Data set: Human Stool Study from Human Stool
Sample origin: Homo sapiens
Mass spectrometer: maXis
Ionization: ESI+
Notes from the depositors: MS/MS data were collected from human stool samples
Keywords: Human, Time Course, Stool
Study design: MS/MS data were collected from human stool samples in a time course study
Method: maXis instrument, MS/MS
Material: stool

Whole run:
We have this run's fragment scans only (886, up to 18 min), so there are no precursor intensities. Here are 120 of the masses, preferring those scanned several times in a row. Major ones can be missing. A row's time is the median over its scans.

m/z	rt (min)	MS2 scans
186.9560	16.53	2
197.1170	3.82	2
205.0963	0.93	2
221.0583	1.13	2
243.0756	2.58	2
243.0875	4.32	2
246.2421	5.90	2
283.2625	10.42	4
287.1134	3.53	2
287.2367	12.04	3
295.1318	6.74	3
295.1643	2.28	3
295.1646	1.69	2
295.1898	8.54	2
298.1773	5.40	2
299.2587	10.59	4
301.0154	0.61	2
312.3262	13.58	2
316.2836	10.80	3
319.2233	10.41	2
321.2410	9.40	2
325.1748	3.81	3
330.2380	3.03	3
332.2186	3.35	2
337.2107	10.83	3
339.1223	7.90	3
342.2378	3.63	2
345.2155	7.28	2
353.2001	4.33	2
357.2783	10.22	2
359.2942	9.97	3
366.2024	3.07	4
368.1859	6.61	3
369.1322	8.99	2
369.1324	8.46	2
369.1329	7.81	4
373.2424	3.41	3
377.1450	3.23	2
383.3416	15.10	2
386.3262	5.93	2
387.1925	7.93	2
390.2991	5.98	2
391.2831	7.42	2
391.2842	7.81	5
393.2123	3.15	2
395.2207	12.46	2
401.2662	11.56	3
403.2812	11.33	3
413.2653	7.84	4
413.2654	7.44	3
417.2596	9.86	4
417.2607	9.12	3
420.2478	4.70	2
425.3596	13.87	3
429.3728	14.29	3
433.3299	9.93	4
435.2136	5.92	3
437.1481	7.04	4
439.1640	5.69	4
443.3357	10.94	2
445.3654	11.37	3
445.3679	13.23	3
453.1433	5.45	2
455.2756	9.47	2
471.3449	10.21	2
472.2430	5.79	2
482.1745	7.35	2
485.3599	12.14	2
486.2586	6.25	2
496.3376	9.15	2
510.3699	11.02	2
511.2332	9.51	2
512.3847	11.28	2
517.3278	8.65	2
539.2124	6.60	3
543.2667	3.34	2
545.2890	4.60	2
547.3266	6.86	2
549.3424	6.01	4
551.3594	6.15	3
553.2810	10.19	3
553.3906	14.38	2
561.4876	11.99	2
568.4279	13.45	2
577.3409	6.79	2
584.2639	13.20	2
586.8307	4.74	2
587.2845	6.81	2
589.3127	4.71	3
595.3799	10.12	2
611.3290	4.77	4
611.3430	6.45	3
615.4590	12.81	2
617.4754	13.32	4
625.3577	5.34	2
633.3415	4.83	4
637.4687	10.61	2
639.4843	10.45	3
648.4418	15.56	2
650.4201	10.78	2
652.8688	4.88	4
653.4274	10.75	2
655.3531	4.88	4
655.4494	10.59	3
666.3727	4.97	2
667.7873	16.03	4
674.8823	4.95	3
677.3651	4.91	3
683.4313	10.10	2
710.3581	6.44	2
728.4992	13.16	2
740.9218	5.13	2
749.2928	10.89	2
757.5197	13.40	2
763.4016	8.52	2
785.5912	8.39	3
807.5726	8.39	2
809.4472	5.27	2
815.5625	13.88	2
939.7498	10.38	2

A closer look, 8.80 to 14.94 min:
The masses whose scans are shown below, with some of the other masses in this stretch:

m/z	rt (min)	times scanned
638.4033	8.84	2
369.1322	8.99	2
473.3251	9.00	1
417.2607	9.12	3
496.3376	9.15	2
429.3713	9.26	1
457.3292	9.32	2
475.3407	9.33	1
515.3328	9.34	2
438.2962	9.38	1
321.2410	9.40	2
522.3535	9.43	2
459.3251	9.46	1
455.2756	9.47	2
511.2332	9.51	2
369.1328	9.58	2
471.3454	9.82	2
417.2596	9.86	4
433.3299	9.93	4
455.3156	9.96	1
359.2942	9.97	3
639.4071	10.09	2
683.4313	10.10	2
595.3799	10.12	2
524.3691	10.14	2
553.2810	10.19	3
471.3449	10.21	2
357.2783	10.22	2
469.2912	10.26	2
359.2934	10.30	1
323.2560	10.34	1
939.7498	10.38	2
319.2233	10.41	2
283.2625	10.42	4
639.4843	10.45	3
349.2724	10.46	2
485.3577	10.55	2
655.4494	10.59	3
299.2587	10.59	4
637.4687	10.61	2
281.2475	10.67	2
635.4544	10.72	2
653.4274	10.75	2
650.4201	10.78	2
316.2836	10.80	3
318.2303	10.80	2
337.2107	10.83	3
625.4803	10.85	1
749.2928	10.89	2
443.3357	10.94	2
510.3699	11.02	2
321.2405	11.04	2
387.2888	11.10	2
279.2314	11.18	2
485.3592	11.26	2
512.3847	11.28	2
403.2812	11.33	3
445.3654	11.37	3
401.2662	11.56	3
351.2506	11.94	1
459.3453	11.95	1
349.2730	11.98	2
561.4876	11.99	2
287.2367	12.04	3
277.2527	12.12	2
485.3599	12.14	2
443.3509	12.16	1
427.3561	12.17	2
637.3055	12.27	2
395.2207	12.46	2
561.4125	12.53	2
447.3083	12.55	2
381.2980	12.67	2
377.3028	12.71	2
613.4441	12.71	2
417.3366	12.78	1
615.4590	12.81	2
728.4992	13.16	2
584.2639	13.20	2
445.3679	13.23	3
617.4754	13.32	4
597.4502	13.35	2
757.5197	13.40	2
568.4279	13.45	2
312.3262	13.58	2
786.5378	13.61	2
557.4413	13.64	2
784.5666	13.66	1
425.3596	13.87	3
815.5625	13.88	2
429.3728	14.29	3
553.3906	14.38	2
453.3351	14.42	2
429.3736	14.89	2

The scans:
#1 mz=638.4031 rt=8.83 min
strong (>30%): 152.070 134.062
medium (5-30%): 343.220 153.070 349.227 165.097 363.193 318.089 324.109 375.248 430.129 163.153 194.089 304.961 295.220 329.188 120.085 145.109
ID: Tentative composition C38H56NO7+.

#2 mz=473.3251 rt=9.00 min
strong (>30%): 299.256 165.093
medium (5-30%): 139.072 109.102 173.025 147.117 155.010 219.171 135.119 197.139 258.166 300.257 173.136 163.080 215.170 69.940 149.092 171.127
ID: Fragments with one fitting formula: 149.092 C5H13N2O3+, 109.102 C8H13+.

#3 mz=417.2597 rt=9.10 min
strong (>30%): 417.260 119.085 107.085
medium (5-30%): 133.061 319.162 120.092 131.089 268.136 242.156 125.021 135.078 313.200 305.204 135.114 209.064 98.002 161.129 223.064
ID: Tentative composition C23H38NaO5+.

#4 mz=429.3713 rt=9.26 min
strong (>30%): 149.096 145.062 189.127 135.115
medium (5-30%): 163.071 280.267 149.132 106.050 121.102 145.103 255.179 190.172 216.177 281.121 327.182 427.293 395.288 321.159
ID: Tentative composition C29H49O2+. Much of the strong signal is not assigned to this ion.

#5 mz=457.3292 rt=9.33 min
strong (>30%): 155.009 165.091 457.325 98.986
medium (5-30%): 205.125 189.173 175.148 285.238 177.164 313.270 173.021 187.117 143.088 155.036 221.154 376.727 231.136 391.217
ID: Tentative composition C29H45O4+. A better scan would help confirm this. Much of the strong signal is not assigned to this ion.

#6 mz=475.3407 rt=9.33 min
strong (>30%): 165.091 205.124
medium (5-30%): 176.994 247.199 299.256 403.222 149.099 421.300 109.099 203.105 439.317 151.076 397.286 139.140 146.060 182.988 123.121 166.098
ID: Tentative composition C29H47O5+. Much of the strong signal is not assigned to this ion.

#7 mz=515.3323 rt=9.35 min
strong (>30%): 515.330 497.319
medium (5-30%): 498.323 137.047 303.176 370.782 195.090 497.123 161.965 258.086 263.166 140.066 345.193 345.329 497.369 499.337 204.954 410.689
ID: Tentative composition C26H47N2O8+.

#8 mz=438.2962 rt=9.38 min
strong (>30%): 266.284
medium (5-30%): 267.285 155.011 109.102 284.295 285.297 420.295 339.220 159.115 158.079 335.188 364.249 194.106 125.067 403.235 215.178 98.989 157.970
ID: Tentative composition C21H45NO6P+. Estimated probability 0.78.
Peaks:
- 109.102 C8H13+
- 155.011 C3H8O5P+
- 215.178 C16H23+
- 266.284 C18H36N+
- 284.295 C18H38NO+

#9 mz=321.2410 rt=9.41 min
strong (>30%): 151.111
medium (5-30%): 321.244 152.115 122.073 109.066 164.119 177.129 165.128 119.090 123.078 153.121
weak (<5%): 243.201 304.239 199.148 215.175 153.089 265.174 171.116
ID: C20H33O3+; most likely C20H32O3 as [M+H]+. No structure assigned. Estimated probability 0.87.
Peaks:
- 151.111 C10H15O+
- 165.128 C11H17O+
- 177.129 C12H17O+
- 321.244 C20H33O3+ precursor

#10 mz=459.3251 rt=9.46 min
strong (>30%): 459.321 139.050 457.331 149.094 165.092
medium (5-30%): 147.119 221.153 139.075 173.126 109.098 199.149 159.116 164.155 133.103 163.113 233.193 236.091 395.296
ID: Fragments with one fitting formula: 133.103 C10H13+.

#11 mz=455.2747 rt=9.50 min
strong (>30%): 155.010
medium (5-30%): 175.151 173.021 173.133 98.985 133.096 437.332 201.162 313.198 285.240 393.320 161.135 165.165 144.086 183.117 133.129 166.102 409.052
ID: Tentative composition C26H40NaO5+. Estimated probability 0.55.
Peaks:
- 165.165 C12H21+
- 173.021 C8H6NaO3+
- 173.133 C13H17+
- 183.117 C14H15+

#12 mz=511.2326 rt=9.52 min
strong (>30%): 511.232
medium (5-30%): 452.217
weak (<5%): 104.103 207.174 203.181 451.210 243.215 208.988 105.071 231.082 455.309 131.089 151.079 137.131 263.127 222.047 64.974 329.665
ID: Tentative composition C27H36NaO8+. A better scan would help confirm this.

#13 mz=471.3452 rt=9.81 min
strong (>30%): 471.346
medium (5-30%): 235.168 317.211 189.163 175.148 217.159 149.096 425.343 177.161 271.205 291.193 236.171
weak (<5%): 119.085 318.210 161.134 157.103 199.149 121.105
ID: Tentative: enoxolone (C30H46O4, [M+H]+), CC1(C(=O)O)CCC2(C)CCC3(C)C(=CC(=O)C4C5(C)CCC(O)C(C)(C)C5CCC43C)C2C1, or a close isomer. Could also be CC1(C(=O)O)CCC2(C)CCC3(C)C(=C2C1)CC(=O)C1C2(C)CCC(O)C(C)(C)C2CCC13C.
Peaks:
- 119.085 C9H11+
- 149.096 C10H13O+
- 161.134 C12H17+
- 175.148 C13H19+
- 189.163 C14H21+
- 199.149 C15H19+
- 217.159 C15H21O+
- 235.168 C15H23O2+
- 271.205 C19H27O+
- 317.211 C20H29O3+
- 425.343 C29H45O2+
- 471.346 C30H47O4+ precursor

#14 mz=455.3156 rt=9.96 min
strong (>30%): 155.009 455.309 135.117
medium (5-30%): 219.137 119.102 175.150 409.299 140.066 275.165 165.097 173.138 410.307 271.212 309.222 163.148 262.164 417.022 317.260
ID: Fragments with one fitting formula: 163.148 C12H19+, 135.117 C10H15+.

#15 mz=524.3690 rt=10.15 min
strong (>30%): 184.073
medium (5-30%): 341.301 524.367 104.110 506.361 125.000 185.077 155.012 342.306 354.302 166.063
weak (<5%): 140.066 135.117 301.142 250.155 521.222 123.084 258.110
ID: Tentative: LPC 18:0 (C26H54NO7P, [M+H]+).
Peaks:
- 125.000 C2H6O4P+
- 166.063 C5H13NO3P+
- 184.073 C5H15NO4P+
- 258.110 C8H21NO6P+
- 506.361 C26H53NO6P+
- 524.367 C26H55NO7P+ precursor

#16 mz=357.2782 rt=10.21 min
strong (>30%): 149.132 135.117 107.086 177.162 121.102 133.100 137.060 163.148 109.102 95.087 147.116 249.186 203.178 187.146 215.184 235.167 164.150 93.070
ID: The ion is C24H37O2+. Estimated probability 0.99. Class: Steroids and steroid derivatives. May be an in-source fragment.
Peaks:
- 93.070 C7H9+
- 95.087 C7H11+
- 107.086 C8H11+
- 109.102 C8H13+
- 121.102 C9H13+
- 135.117 C10H15+
- 137.060 C8H9O2+
- 147.116 C11H15+
- 149.132 C11H17+
- 163.148 C12H19+
- 249.186 C16H25O2+

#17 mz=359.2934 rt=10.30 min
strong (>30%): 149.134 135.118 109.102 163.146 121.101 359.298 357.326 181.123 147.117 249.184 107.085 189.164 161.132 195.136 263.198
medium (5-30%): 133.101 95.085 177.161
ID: The ion is C24H39O2+. Estimated probability 1.00.
Peaks:
- 95.085 C7H11+
- 107.085 C8H11+
- 109.102 C8H13+
- 121.101 C9H13+
- 133.101 C10H13+
- 135.118 C10H15+
- 147.117 C11H15+
- 149.134 C11H17+
- 161.132 C12H17+
- 181.123 C11H17O2+
- 189.164 C14H21+
- 249.184 C16H25O2+
- 359.298 C24H39O2+ precursor

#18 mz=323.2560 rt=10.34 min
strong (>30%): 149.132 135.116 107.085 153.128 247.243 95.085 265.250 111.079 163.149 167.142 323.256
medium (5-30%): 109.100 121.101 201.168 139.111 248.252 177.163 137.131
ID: The ion is C20H35O3+. Estimated probability 1.00.
Peaks:
- 95.085 C7H11+
- 107.085 C8H11+
- 121.101 C9H13+
- 135.116 C10H15+
- 139.111 C9H15O+
- 149.132 C11H17+
- 153.128 C10H17O+
- 163.149 C12H19+
- 167.142 C11H19O+
- 247.243 C18H31+
- 323.256 C20H35O3+ precursor

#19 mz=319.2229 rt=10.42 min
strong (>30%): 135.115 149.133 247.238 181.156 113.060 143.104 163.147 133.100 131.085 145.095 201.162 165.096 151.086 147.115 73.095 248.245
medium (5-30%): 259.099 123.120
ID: Tentative composition C20H31O3+. A better scan would help confirm this. Much of the strong signal is not assigned to this ion.

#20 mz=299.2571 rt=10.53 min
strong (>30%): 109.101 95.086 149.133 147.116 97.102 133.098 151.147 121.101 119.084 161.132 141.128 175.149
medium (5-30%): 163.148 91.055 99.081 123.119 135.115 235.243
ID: The ion is C18H35O3+. Estimated probability 1.00.
Peaks:
- 91.055 C7H7+
- 95.086 C7H11+
- 97.102 C7H13+
- 99.081 C6H11O+
- 109.101 C8H13+
- 121.101 C9H13+
- 141.128 C9H17O+
- 149.133 C11H17+
- 151.147 C11H19+
- 161.132 C12H17+
- 163.148 C12H19+
- 235.243 C17H31+

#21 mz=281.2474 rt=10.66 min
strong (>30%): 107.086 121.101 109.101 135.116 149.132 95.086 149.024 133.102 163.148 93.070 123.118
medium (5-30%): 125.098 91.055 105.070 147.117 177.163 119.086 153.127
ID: Tentative composition C18H33O2+. Estimated probability 0.76.
Peaks:
- 91.055 C7H7+
- 93.070 C7H9+
- 95.086 C7H11+
- 105.070 C8H9+
- 107.086 C8H11+
- 109.101 C8H13+
- 119.086 C9H11+
- 121.101 C9H13+
- 123.118 C9H15+
- 133.102 C10H13+
- 135.116 C10H15+
- 147.117 C11H15+
- 149.132 C11H17+
- 153.127 C10H17O+
- 163.148 C12H19+
- 177.163 C13H21+

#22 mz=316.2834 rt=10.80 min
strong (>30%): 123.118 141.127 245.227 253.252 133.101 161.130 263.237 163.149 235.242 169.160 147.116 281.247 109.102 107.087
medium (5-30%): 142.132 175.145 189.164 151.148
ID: C18H38NO3+; most likely C18H34O3 as [M+NH4]+. No structure assigned. Estimated probability 0.94.
Peaks:
- 107.087 C8H11+
- 109.102 C8H13+
- 123.118 C9H15+
- 133.101 C10H13+
- 141.127 C9H17O+
- 147.116 C11H15+
- 151.148 C11H19+
- 163.149 C12H19+
- 169.160 C11H21O+
- 235.242 C17H31+
- 245.227 C18H29+
- 253.252 C17H33O+
- 263.237 C18H31O+
- 281.247 C18H33O2+
Ranked candidates for C18H34O3 [M+NH4]+:
- 0.48 10-Oxooctadecanoic acid, CCCCCCCCC(=O)CCCCCCCCC(=O)O
- 0.03 9-Oxooctadecanoic acid, CCCCCCCCCC(=O)CCCCCCCC(=O)O
- 0.49 something else

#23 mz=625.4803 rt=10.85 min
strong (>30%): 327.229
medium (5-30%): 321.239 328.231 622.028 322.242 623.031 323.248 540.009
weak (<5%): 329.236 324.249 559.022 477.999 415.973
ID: Formula candidates: C32H69N2O7S+ 0.09.

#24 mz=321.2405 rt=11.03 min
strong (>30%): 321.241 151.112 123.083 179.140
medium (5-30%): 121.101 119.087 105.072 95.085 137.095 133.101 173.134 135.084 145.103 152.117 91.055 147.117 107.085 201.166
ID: The ion is C20H33O3+. Estimated probability 0.99.
Peaks:
- 91.055 C7H7+
- 95.085 C7H11+
- 107.085 C8H11+
- 119.087 C9H11+
- 121.101 C9H13+
- 133.101 C10H13+
- 137.095 C9H13O+
- 147.117 C11H15+
- 151.112 C10H15O+
- 173.134 C13H17+
- 321.241 C20H33O3+ precursor
Ranked candidates for C20H32O3 [M+H]+:
- 0.07 6-Oxocativic acid, CC1=CC(=O)C2C(C)(C)CCCC2(C)C1CCC(C)CC(=O)O
- 0.05 Isocupressic acid, C=C1CCC2C(C)(C(=O)O)CCCC2(C)C1CCC(C)=CCO
- 0.04 CC1(O)CC23CCC4C(C)(C(=O)O)CCCC4(C)C2CCC1C3
- 0.84 something else

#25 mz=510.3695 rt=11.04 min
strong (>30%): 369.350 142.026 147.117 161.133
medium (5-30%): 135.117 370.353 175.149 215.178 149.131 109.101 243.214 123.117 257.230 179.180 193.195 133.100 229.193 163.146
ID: [M+H]+ of C29H52NO4P; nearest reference C1CC(C(C)CCCC(C)C)C2(C)CCC3C(CC=C4CC(OP(=O)(O)OCCN)CCC43C)C12, or a close isomer.
Peaks:
- 109.101 C8H13+
- 123.117 C9H15+
- 133.100 C10H13+
- 135.117 C10H15+
- 142.026 C2H9NO4P+
- 147.117 C11H15+
- 161.133 C12H17+
- 175.149 C13H19+
- 179.180 C13H23+
- 369.350 C27H45+

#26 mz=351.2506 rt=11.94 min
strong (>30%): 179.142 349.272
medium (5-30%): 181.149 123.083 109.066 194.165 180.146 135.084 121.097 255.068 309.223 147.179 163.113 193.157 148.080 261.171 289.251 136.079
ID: Tentative composition C21H35O4+. A better scan would help confirm this. Much of the strong signal is not assigned to this ion.

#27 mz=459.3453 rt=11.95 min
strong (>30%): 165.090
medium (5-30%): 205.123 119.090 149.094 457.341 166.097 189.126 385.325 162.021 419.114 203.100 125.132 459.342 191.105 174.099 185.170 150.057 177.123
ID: Tentative composition C29H47O4+. Much of the strong signal is not assigned to this ion.

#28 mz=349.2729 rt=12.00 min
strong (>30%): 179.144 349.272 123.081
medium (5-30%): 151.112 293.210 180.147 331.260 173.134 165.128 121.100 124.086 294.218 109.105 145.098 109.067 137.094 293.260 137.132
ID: The ion is C22H37O3+. Estimated probability 0.98.
Peaks:
- 123.081 C8H11O+
- 137.132 C10H17+
- 151.112 C10H15O+
- 165.128 C11H17O+
- 179.144 C12H19O+
- 293.210 C18H29O3+
- 349.272 C22H37O3+ precursor

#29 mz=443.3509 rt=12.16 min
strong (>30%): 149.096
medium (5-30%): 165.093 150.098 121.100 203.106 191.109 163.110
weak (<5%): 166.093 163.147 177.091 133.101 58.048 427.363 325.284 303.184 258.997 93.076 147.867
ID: The ion is C29H47O3+. Estimated probability 0.94.
Peaks:
- 121.100 C9H13+
- 149.096 C10H13O+
- 163.147 C12H19+
- 177.091 C11H13O2+
- 191.109 C12H15O2+
- 203.106 C13H15O2+

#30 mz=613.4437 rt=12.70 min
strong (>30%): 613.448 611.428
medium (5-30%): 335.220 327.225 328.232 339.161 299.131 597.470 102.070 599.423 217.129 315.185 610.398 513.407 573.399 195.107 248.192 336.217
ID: Unknown.

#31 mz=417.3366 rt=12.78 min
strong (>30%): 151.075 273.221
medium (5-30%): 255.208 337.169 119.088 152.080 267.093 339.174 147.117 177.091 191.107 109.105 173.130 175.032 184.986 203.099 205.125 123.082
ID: Tentative composition C27H45O3+. Much of the strong signal is not assigned to this ion.

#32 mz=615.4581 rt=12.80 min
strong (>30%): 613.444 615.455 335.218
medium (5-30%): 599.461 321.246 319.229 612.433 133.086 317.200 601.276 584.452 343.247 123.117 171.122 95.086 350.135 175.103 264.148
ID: Fragments with one fitting formula: 123.117 C9H15+, 95.086 C7H11+.

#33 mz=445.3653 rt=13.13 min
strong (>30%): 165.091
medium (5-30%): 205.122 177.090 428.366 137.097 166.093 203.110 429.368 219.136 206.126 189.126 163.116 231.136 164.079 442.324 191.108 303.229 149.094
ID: The ion is C29H49O3+. Estimated probability 0.95.
Peaks:
- 137.097 C9H13O+
- 165.091 C10H13O2+
- 177.090 C11H13O2+
- 191.108 C12H15O2+
- 205.122 C13H17O2+

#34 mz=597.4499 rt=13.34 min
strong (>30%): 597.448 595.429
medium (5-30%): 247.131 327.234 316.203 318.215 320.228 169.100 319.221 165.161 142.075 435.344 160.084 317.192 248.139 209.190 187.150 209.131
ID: Unknown.

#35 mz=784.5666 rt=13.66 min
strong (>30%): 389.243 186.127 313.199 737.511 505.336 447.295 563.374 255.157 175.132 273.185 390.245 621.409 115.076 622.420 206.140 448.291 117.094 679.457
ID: Fragments with one fitting formula: 115.076 C6H11O2+.

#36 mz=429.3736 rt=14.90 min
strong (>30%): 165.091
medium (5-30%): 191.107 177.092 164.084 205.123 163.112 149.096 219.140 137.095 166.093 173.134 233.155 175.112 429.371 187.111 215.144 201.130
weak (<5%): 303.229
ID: The ion is C29H49O2+. Estimated probability 0.99.
Peaks:
- 149.096 C10H13O+
- 163.112 C11H15O+
- 165.091 C10H13O2+
- 173.134 C13H17+
- 175.112 C12H15O+
- 177.092 C11H13O2+
- 187.111 C13H15O+
- 191.107 C12H15O2+
- 205.123 C13H17O2+
- 215.144 C15H19O+
- 219.140 C14H19O2+
- 233.155 C15H21O2+
- 429.371 C29H49O2+ precursor
Ranked candidates:
- 0.12 Cc1c(C)c2c(c(C)c1O)C=CC(C)(CCCC(C)CCCC(C)CCCC(C)C)O2 as [M+H]+
- 0.09 Tocopherylquinone, CC1=C(C)C(=O)C(CCC(C)(O)CCCC(C)CCCC(C)CCCC(C)C)=C(C)C1=O as [M+H-H2O]+
- 0.04 Cc1c(C)c2c(c(C)c1O)CCC(C)(CCCC(C)CCCC(C)CCCC(C)(C)O)O2 as [M+H-H2O]+
- 0.03 13-hydroxy-alpha-tocopherol, Cc1c(C)c2c(c(C)c1O)CCC(C)(CCCC(C)CCCC(C)CCCC(C)CO)O2 as [M+H-H2O]+
- 0.72 something else

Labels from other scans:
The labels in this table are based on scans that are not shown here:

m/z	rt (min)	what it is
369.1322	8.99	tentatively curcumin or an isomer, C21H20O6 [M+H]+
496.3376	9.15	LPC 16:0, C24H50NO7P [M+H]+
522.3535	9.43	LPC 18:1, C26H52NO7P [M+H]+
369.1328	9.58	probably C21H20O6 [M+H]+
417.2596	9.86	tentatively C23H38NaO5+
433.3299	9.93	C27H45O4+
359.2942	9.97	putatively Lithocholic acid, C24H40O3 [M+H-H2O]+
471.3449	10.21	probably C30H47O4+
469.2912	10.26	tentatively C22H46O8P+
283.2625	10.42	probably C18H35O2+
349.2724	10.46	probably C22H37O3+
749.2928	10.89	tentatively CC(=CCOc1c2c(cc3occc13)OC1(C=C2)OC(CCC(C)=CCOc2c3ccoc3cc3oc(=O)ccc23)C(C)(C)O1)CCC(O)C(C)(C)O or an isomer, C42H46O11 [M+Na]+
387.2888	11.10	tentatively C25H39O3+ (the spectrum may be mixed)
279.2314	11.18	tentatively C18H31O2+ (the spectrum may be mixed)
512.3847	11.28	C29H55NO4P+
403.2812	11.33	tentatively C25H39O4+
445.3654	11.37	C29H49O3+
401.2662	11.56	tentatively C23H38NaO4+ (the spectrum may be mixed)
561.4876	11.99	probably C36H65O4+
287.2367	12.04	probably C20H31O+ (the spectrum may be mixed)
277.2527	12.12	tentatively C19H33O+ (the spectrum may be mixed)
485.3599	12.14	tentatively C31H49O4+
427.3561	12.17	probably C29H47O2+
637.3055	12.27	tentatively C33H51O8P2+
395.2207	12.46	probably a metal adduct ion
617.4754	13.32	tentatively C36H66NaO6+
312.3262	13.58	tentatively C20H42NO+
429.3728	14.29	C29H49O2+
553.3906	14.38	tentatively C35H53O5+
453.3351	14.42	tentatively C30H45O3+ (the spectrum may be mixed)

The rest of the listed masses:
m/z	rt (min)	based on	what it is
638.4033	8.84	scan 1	tentatively C38H56NO7+
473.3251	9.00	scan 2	no label
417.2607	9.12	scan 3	tentatively C23H38NaO5+
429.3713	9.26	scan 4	tentatively C29H49O2+ (the spectrum may be mixed)
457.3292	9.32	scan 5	tentatively C29H45O4+ (the spectrum may be mixed)
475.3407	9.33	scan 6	tentatively C29H47O5+ (the spectrum may be mixed)
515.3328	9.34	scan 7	tentatively C26H47N2O8+
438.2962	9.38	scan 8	tentatively C21H45NO6P+
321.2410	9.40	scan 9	probably C20H32O3 [M+H]+
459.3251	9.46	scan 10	no label
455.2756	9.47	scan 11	tentatively C26H40NaO5+
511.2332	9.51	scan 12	tentatively C27H36NaO8+
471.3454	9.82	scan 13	tentatively enoxolone or an isomer, C30H46O4 [M+H]+
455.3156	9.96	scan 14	no label
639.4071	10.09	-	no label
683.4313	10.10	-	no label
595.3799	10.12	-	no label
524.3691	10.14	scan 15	tentatively LPC 18:0 or an isomer, C26H54NO7P [M+H]+
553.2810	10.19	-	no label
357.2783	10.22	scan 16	C24H37O2+
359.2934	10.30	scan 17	C24H39O2+
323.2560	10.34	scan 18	C20H35O3+
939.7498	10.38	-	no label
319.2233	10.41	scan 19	tentatively C20H31O3+ (the spectrum may be mixed)
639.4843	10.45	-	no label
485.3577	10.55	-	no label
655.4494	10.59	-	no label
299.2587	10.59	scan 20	C18H35O3+
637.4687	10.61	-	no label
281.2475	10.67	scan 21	tentatively C18H33O2+
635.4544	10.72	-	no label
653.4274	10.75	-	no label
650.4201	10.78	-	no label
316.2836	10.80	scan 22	probably C18H34O3 [M+NH4]+
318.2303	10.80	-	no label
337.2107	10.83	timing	probably [M+K]+ of the molecule that gives 316.2836 (C18H34O3)
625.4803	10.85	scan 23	no label
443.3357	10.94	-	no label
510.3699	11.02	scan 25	tentatively CC(C)CCCC(C)C1CCC2C3CC=C4CC(OP(=O)(O)OCCN)CCC4(C)C3CCC12C or an isomer, C29H52NO4P [M+H]+
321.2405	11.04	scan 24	C20H33O3+
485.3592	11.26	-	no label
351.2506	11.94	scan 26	tentatively C21H35O4+ (the spectrum may be mixed)
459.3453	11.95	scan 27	tentatively C29H47O4+ (the spectrum may be mixed)
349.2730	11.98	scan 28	C22H37O3+
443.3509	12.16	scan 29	C29H47O3+
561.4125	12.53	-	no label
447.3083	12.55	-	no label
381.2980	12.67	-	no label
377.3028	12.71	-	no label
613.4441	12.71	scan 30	no label
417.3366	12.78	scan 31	tentatively C27H45O3+ (the spectrum may be mixed)
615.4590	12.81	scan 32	no label
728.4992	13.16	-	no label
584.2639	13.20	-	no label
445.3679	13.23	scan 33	C29H49O3+
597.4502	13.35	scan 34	no label
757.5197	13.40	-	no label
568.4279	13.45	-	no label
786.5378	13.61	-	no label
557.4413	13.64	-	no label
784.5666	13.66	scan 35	no label
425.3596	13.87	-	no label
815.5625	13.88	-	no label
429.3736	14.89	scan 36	C29H49O2+

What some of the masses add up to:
- At 10.80 min, 2 masses probably come from one molecule, C18H34O3: 316.2836 [M+NH4]+ and 337.2107 [M+K]+.